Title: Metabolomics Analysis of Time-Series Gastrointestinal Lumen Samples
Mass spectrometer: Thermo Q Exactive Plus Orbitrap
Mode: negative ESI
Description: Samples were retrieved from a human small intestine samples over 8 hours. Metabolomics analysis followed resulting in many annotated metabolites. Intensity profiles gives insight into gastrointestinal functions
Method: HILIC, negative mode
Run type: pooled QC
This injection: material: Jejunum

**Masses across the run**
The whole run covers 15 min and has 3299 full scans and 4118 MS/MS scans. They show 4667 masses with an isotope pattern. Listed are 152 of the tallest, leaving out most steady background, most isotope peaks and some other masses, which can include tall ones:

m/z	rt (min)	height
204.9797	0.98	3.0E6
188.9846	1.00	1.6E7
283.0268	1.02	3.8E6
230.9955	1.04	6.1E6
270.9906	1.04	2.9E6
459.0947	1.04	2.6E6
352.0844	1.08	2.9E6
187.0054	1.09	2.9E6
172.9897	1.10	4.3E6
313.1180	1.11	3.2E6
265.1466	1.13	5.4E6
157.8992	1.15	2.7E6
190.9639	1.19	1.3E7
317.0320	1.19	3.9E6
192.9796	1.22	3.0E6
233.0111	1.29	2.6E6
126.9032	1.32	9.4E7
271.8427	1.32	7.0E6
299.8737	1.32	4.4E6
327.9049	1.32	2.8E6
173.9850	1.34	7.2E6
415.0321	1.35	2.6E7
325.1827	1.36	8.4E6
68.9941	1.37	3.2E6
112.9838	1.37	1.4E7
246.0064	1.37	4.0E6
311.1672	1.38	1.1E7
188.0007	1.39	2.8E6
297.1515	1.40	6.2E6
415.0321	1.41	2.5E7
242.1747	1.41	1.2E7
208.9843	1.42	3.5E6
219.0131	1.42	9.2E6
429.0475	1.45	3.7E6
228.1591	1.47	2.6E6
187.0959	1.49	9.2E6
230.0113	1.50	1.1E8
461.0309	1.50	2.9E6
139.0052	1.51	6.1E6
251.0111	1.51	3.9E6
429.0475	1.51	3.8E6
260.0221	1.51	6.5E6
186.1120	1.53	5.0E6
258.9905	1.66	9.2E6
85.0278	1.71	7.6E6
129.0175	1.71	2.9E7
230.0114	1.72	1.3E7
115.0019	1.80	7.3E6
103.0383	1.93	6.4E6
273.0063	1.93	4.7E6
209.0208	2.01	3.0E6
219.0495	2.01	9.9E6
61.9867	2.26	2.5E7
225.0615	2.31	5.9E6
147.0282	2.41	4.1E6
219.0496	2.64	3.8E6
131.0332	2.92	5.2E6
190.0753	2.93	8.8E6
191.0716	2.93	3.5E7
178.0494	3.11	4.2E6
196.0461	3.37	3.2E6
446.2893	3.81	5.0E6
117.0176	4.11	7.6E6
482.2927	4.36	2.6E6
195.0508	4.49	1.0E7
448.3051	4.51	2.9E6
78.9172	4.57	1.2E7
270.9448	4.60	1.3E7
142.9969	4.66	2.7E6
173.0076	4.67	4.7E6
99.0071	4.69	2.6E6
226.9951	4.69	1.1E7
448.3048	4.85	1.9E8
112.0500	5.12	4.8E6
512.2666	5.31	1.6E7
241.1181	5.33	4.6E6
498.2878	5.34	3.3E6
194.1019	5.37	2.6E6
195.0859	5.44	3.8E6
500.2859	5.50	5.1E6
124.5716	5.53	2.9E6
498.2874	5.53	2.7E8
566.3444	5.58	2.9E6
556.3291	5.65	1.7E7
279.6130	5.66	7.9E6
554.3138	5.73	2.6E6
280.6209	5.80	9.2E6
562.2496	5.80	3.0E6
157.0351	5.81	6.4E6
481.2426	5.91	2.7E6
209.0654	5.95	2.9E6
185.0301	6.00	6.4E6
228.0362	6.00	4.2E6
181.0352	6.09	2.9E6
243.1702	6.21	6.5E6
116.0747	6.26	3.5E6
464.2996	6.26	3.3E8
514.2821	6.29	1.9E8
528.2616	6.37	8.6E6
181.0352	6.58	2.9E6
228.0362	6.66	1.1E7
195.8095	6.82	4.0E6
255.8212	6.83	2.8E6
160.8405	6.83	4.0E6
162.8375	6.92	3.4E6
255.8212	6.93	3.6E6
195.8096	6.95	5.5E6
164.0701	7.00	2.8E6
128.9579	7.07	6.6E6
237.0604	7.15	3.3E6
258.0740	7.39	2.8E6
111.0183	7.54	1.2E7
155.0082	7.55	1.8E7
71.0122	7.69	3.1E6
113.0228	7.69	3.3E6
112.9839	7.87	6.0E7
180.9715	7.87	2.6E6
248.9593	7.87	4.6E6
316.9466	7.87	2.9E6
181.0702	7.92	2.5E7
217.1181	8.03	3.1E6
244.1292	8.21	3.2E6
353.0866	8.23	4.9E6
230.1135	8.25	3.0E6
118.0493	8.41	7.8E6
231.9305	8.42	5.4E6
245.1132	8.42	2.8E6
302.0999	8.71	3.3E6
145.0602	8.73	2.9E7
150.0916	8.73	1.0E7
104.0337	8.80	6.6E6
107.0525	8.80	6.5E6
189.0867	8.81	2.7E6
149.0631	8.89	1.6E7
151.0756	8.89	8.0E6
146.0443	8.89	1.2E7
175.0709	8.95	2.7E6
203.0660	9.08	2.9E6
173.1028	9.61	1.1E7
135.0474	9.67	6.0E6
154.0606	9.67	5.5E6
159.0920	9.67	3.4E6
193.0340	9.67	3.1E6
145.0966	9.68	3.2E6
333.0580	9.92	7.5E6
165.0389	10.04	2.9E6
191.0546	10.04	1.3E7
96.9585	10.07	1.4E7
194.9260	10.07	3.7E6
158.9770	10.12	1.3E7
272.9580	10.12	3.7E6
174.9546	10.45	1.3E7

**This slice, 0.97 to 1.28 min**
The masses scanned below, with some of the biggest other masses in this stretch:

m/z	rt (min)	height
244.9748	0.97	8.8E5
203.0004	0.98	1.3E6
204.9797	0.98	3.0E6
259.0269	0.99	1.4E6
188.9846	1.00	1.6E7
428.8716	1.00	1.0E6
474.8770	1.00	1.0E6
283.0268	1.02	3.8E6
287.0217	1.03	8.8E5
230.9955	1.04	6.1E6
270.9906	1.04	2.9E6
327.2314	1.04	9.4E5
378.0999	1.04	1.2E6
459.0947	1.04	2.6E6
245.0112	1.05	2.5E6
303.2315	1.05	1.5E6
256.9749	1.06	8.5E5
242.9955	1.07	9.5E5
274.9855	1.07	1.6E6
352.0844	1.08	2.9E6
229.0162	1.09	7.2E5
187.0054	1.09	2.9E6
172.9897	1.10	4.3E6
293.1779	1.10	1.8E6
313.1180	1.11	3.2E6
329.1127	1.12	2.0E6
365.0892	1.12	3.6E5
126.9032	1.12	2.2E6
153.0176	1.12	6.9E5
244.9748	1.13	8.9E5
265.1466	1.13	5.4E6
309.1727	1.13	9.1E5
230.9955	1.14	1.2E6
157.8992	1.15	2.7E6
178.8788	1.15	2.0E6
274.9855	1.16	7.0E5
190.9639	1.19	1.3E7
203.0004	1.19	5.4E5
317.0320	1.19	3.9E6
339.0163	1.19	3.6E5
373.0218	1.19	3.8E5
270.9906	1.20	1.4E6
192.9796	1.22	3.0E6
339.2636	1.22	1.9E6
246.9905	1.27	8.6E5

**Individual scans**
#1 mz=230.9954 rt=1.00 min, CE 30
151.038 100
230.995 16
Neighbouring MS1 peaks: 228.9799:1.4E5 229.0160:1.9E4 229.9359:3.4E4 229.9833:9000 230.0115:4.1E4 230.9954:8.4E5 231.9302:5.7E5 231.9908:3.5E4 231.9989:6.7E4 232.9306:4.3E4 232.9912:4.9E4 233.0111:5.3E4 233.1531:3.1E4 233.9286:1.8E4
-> C8H7O6S-; most likely C8H8O6S as [M-H]-. No structure assigned. Confidence 0.77.
Peaks:
230.995 precursor
151.038 C8H7O3- (SO3 lost)

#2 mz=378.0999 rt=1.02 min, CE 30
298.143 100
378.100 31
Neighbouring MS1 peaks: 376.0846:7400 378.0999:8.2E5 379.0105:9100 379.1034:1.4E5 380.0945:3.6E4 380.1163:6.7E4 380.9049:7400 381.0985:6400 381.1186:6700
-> C18H20NO6S-; most likely C18H21NO6S as [M-H]-. No structure assigned. Confidence 0.95.
Peaks:
378.100 precursor
298.143 C18H20NO3- (SO3 lost)

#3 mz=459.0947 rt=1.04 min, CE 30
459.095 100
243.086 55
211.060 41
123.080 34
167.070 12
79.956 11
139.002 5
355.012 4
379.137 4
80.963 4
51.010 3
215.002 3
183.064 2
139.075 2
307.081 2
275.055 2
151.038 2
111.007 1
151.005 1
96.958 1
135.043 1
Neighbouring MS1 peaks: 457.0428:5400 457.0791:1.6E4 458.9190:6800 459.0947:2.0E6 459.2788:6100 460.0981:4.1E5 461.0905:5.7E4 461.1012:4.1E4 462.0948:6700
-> C19H23O11S-; most likely C19H24O11S as [M-H]-. No structure assigned. Confidence 0.94.
Peaks:
459.095 precursor
379.137 C19H23O8- (SO3 lost)
355.012 C14H11O9S-
243.086 C11H15O6-
211.060 C10H11O5-
183.064 C9H11O4-
167.070 C9H11O3-
123.080 C8H11O-
80.963 HO3S-

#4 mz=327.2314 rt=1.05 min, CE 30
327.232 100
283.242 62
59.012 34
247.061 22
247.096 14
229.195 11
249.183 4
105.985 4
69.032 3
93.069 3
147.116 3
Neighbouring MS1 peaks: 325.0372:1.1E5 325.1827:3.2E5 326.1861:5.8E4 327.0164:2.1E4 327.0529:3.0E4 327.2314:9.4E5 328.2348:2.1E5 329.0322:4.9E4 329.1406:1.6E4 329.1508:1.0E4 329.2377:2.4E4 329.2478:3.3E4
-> [M-H]- of FA 22:6, C22H32O2. Confidence 0.91.
Peaks:
327.232 precursor
283.242 C21H31- (CO2 lost)
249.183 C16H25O2- (C6H6 lost)
229.195 C17H25- (C5H6O2 lost)
147.116 C11H15-
59.012 C2H3O2-

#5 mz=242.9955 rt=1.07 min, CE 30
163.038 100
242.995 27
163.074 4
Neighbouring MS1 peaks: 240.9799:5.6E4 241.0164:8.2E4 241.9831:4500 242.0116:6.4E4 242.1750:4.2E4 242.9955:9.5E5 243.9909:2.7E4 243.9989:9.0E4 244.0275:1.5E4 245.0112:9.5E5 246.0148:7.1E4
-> C9H7O6S-; most likely C9H8O6S as [M-H]-. No structure assigned. A better scan would help confirm this. Confidence 0.83.
Peaks:
242.995 precursor
163.038 C9H7O3- (SO3 lost)

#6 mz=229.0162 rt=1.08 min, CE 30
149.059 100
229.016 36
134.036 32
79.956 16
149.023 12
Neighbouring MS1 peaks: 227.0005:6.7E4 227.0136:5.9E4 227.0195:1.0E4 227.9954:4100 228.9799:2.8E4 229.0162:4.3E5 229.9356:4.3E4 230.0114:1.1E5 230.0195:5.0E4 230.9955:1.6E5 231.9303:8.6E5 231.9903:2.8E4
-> C9H9O5S-; most likely C9H10O5S as [M-H]-. No structure assigned. Confidence 1.00. Likely class: Organic sulfuric acids and derivatives.
Peaks:
229.016 precursor
149.059 C9H9O2- (SO3 lost)
149.023 C8H5O3- (CH4O2S lost)
134.036 C8H6O2-•
Candidates for C9H10O5S [M-H]-, with the chance of each:
0.49 4-vinylguaiacol sulfate, C=Cc1ccc(OS(=O)(=O)O)c(OC)c1
0.51 something else

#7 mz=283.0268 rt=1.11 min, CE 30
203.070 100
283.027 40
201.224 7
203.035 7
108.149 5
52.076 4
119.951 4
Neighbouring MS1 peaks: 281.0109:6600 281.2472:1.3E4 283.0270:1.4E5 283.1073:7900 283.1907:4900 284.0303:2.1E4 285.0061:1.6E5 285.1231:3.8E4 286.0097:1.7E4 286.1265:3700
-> Neutral losses: SO3 to 203.070. Formula candidates: C12H11O6S-, score 0.72. If right, neutral C12H12O6S, [M-H]-.

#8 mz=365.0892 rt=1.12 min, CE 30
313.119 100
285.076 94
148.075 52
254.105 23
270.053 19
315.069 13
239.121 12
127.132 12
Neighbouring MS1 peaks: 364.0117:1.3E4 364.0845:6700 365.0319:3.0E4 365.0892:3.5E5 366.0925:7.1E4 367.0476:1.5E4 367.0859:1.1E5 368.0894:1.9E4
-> Tentative composition C17H18ClN2O5-. Another ion of the same compound would help confirm this. Confidence 0.72.
Peaks:
285.076 C16H14ClN2O- (CH4O4 lost)
270.053 C12H13ClNO4- (C5H5NO lost)
254.105 C15H14N2O2-•
148.075 C9H10NO-

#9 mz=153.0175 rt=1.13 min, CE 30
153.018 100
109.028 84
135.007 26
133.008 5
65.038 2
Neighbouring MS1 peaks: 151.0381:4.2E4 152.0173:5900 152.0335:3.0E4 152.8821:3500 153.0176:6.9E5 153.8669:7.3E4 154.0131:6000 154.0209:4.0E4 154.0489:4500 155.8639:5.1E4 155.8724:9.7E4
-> C7H5O4-; most likely C7H6O4 as [M-H]-. No structure assigned. Confidence 0.90.
Peaks:
153.018 precursor
109.028 C6H5O2- (CO2 lost)
Candidates for C7H6O4 [M-H]-, with the chance of each:
0.07 2,6-Dihydroxybenzoic acid, O=C(O)c1c(O)cccc1O
0.07 3,4,5-trihydroxycyclohepta-2,4,6-trien-1-one, O=c1ccc(O)c(O)c(O)c1
0.86 something else

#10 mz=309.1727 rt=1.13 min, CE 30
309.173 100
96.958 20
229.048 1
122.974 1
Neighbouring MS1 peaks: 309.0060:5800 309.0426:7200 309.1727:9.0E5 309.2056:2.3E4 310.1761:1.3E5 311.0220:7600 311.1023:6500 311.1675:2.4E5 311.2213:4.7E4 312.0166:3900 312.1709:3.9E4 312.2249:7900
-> Tentative composition C14H29O5S-. Confidence 0.80. Likely class: Organic sulfuric acids and derivatives.
Peaks:
309.173 precursor
122.974 C2H3O4S-
96.958 HO4S-
Candidates for C14H30O5S [M-H]-, with the chance of each:
0.12 C12-ae1s (tentative), CCCCCCCCCCCCOCCOS(=O)(=O)O
0.88 something else

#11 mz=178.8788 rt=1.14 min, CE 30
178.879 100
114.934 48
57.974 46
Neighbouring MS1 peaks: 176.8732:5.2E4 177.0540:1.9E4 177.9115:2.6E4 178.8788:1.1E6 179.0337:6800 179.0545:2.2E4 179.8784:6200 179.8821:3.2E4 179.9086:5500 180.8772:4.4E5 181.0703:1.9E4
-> Reads as inorganic or metal-containing ion. A better scan would help confirm this. Confidence 0.76.

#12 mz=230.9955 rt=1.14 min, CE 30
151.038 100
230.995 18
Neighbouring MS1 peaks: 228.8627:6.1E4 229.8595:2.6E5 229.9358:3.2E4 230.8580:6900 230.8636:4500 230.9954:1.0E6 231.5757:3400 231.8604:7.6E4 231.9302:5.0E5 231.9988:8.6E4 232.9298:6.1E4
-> C8H7O6S-; most likely C8H8O6S as [M-H]-. No structure assigned. Confidence 0.75.
Peaks:
230.995 precursor
151.038 C8H7O3- (SO3 lost)

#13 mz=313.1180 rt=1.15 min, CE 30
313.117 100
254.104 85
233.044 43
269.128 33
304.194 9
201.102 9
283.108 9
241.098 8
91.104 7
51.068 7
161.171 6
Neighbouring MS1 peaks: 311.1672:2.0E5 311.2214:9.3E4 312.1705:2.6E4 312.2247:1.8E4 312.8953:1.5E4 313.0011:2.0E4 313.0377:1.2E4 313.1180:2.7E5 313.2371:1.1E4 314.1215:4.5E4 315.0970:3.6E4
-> Ion formula C17H17N2O4-; adduct and structure open. Confidence 0.90.
Peaks:
313.117 precursor
269.128 C16H17N2O2- (CO2 lost)
254.104 C15H14N2O2-•
201.102 C12H13N2O-
Candidates for C17H18N2O4 [M-H]-, with the chance of each:
0.07 COc1ccc2[nH]c3c(c2c1)CCN1C(=O)CC(C(=O)O)C31C (in silico)
0.05 C=CC1=C(C)C(=Cc2[nH]c(C=O)c(CCC(=O)O)c2C)NC1=O
0.03 CCC1=C(C)C(=O)n2c1cc1c(C)c(CC(=O)O)c(C)n1c2=O
0.85 something else

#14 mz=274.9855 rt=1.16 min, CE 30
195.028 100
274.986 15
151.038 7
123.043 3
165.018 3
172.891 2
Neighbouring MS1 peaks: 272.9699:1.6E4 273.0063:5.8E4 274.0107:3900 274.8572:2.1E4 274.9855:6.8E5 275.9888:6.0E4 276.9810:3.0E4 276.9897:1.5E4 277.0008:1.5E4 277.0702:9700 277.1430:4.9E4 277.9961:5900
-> C9H7O8S-; most likely C9H8O8S as [M-H]-. No structure assigned. Confidence 1.00.
Peaks:
274.986 precursor
195.028 C9H7O5- (SO3 lost)
151.038 C8H7O3-
Candidates for C9H8O8S [M-H]-, with the chance of each:
0.13 3-[4-hydroxy-3-(sulfooxy)phenyl]-2-oxopropanoic acid, O=C(O)C(=O)Cc1ccc(O)c(OS(=O)(=O)O)c1
0.03 3-(4,5-dihydroxy-2-sulfooxyphenyl)prop-2-enoic acid, O=C(O)C=Cc1cc(O)c(O)cc1OS(=O)(=O)O
0.84 something else

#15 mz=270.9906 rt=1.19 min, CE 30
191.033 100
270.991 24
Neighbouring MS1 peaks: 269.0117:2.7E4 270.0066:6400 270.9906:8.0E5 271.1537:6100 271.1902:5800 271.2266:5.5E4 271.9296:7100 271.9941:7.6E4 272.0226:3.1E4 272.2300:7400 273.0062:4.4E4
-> Ion formula C10H7O7S-; adduct and structure open. Confidence 0.96.
Peaks:
270.991 precursor
191.033 C10H7O4- (SO3 lost)

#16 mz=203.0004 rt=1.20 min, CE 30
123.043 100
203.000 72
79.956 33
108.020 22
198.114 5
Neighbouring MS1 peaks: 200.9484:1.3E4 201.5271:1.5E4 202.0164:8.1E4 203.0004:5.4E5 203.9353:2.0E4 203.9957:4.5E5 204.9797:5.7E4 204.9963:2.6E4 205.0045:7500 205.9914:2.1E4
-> C7H7O5S-; most likely C7H8O5S as [M-H]-. No structure assigned. Confidence 0.98. Likely class: Organic sulfuric acids and derivatives.
Peaks:
203.000 precursor
123.043 C7H7O2- (SO3 lost)
108.020 C6H4O2-•
Candidates for C7H8O5S [M-H]-, with the chance of each:
0.26 2-Methoxyphenol sulfate, COc1ccccc1OS(=O)(=O)O
0.07 3-Methoxyphenol sulfate, COc1cccc(OS(=O)(=O)O)c1
0.67 something else

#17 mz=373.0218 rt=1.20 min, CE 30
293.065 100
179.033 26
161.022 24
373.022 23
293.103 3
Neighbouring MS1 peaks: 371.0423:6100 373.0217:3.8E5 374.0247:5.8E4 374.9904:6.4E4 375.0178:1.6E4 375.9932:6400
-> Ion formula C14H13O10S-; adduct and structure open. Confidence 0.99. Likely class: Cinnamic acids and derivatives.
Peaks:
373.022 precursor
293.065 C14H13O7- (SO3 lost)
179.033 C9H7O4-
161.022 C9H5O3-

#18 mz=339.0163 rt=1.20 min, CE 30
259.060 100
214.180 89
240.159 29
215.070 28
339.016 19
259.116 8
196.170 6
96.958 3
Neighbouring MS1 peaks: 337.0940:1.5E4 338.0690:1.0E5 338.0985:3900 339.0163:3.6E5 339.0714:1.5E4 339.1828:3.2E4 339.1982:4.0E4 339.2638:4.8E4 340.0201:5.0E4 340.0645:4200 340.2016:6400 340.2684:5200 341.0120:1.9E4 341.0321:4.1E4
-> C14H11O8S-; most likely C14H12O8S as [M-H]-. No structure assigned. Confidence 0.99.
Peaks:
339.016 precursor
259.060 C14H11O5- (SO3 lost)
215.070 C13H11O3-
Candidates for C14H12O8S [M-H]-, with the chance of each:
0.09 CC1Cc2cc3cc(OS(=O)(=O)O)cc(O)c3c(O)c2C(=O)O1 (in silico)
0.04 CC(=O)c1c(C)cc2cc(C(=O)O)cc(OS(=O)(=O)O)c2c1O (in silico)
0.04 CC1Cc2cc3cc(O)cc(OS(=O)(=O)O)c3c(O)c2C(=O)O1 (in silico)
0.83 something else

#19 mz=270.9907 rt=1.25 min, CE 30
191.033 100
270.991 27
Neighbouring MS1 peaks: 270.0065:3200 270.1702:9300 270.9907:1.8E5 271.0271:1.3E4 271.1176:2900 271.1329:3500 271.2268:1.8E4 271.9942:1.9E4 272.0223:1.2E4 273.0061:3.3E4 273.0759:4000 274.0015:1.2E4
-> Ion formula C10H7O7S-; adduct and structure open. Confidence 0.97.
Peaks:
270.991 precursor
191.033 C10H7O4- (SO3 lost)

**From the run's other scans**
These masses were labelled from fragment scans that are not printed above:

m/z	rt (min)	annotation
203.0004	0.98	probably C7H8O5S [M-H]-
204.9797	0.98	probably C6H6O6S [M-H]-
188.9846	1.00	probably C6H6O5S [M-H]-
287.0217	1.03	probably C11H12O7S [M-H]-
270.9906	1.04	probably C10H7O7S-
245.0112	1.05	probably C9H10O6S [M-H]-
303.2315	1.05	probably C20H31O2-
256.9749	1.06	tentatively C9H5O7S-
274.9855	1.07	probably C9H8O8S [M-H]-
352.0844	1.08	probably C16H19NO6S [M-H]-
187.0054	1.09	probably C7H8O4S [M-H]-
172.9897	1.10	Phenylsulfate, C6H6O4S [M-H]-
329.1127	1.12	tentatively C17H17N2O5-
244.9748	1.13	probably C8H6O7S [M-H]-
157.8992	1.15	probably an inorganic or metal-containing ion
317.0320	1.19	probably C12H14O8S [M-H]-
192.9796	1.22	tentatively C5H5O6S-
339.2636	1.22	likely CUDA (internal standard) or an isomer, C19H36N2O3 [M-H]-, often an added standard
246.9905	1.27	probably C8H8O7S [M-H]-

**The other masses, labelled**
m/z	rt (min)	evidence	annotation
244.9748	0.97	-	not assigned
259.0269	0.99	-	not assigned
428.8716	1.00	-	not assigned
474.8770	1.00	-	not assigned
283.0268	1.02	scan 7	not assigned
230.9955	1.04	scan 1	probably C8H8O6S [M-H]-
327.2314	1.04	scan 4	FA 22:6, C22H32O2 [M-H]-
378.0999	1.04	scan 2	probably C18H21NO6S [M-H]-
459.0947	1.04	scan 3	probably C19H24O11S [M-H]-
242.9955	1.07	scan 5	probably C9H8O6S [M-H]-
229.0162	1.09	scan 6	probably C9H10O5S [M-H]-
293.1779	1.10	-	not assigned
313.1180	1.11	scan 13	C17H17N2O4-
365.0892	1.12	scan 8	tentatively C17H18ClN2O5-
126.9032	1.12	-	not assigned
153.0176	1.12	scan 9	probably C7H6O4 [M-H]-
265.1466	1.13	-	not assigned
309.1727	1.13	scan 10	tentatively C14H29O5S-
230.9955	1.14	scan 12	probably C8H8O6S [M-H]-
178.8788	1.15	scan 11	probably an inorganic or metal-containing ion
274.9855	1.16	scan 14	probably C9H8O8S [M-H]-
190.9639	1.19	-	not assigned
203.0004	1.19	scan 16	probably C7H8O5S [M-H]-
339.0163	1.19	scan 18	probably C14H12O8S [M-H]-
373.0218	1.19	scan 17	C14H13O10S-
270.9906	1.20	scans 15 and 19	C10H7O7S-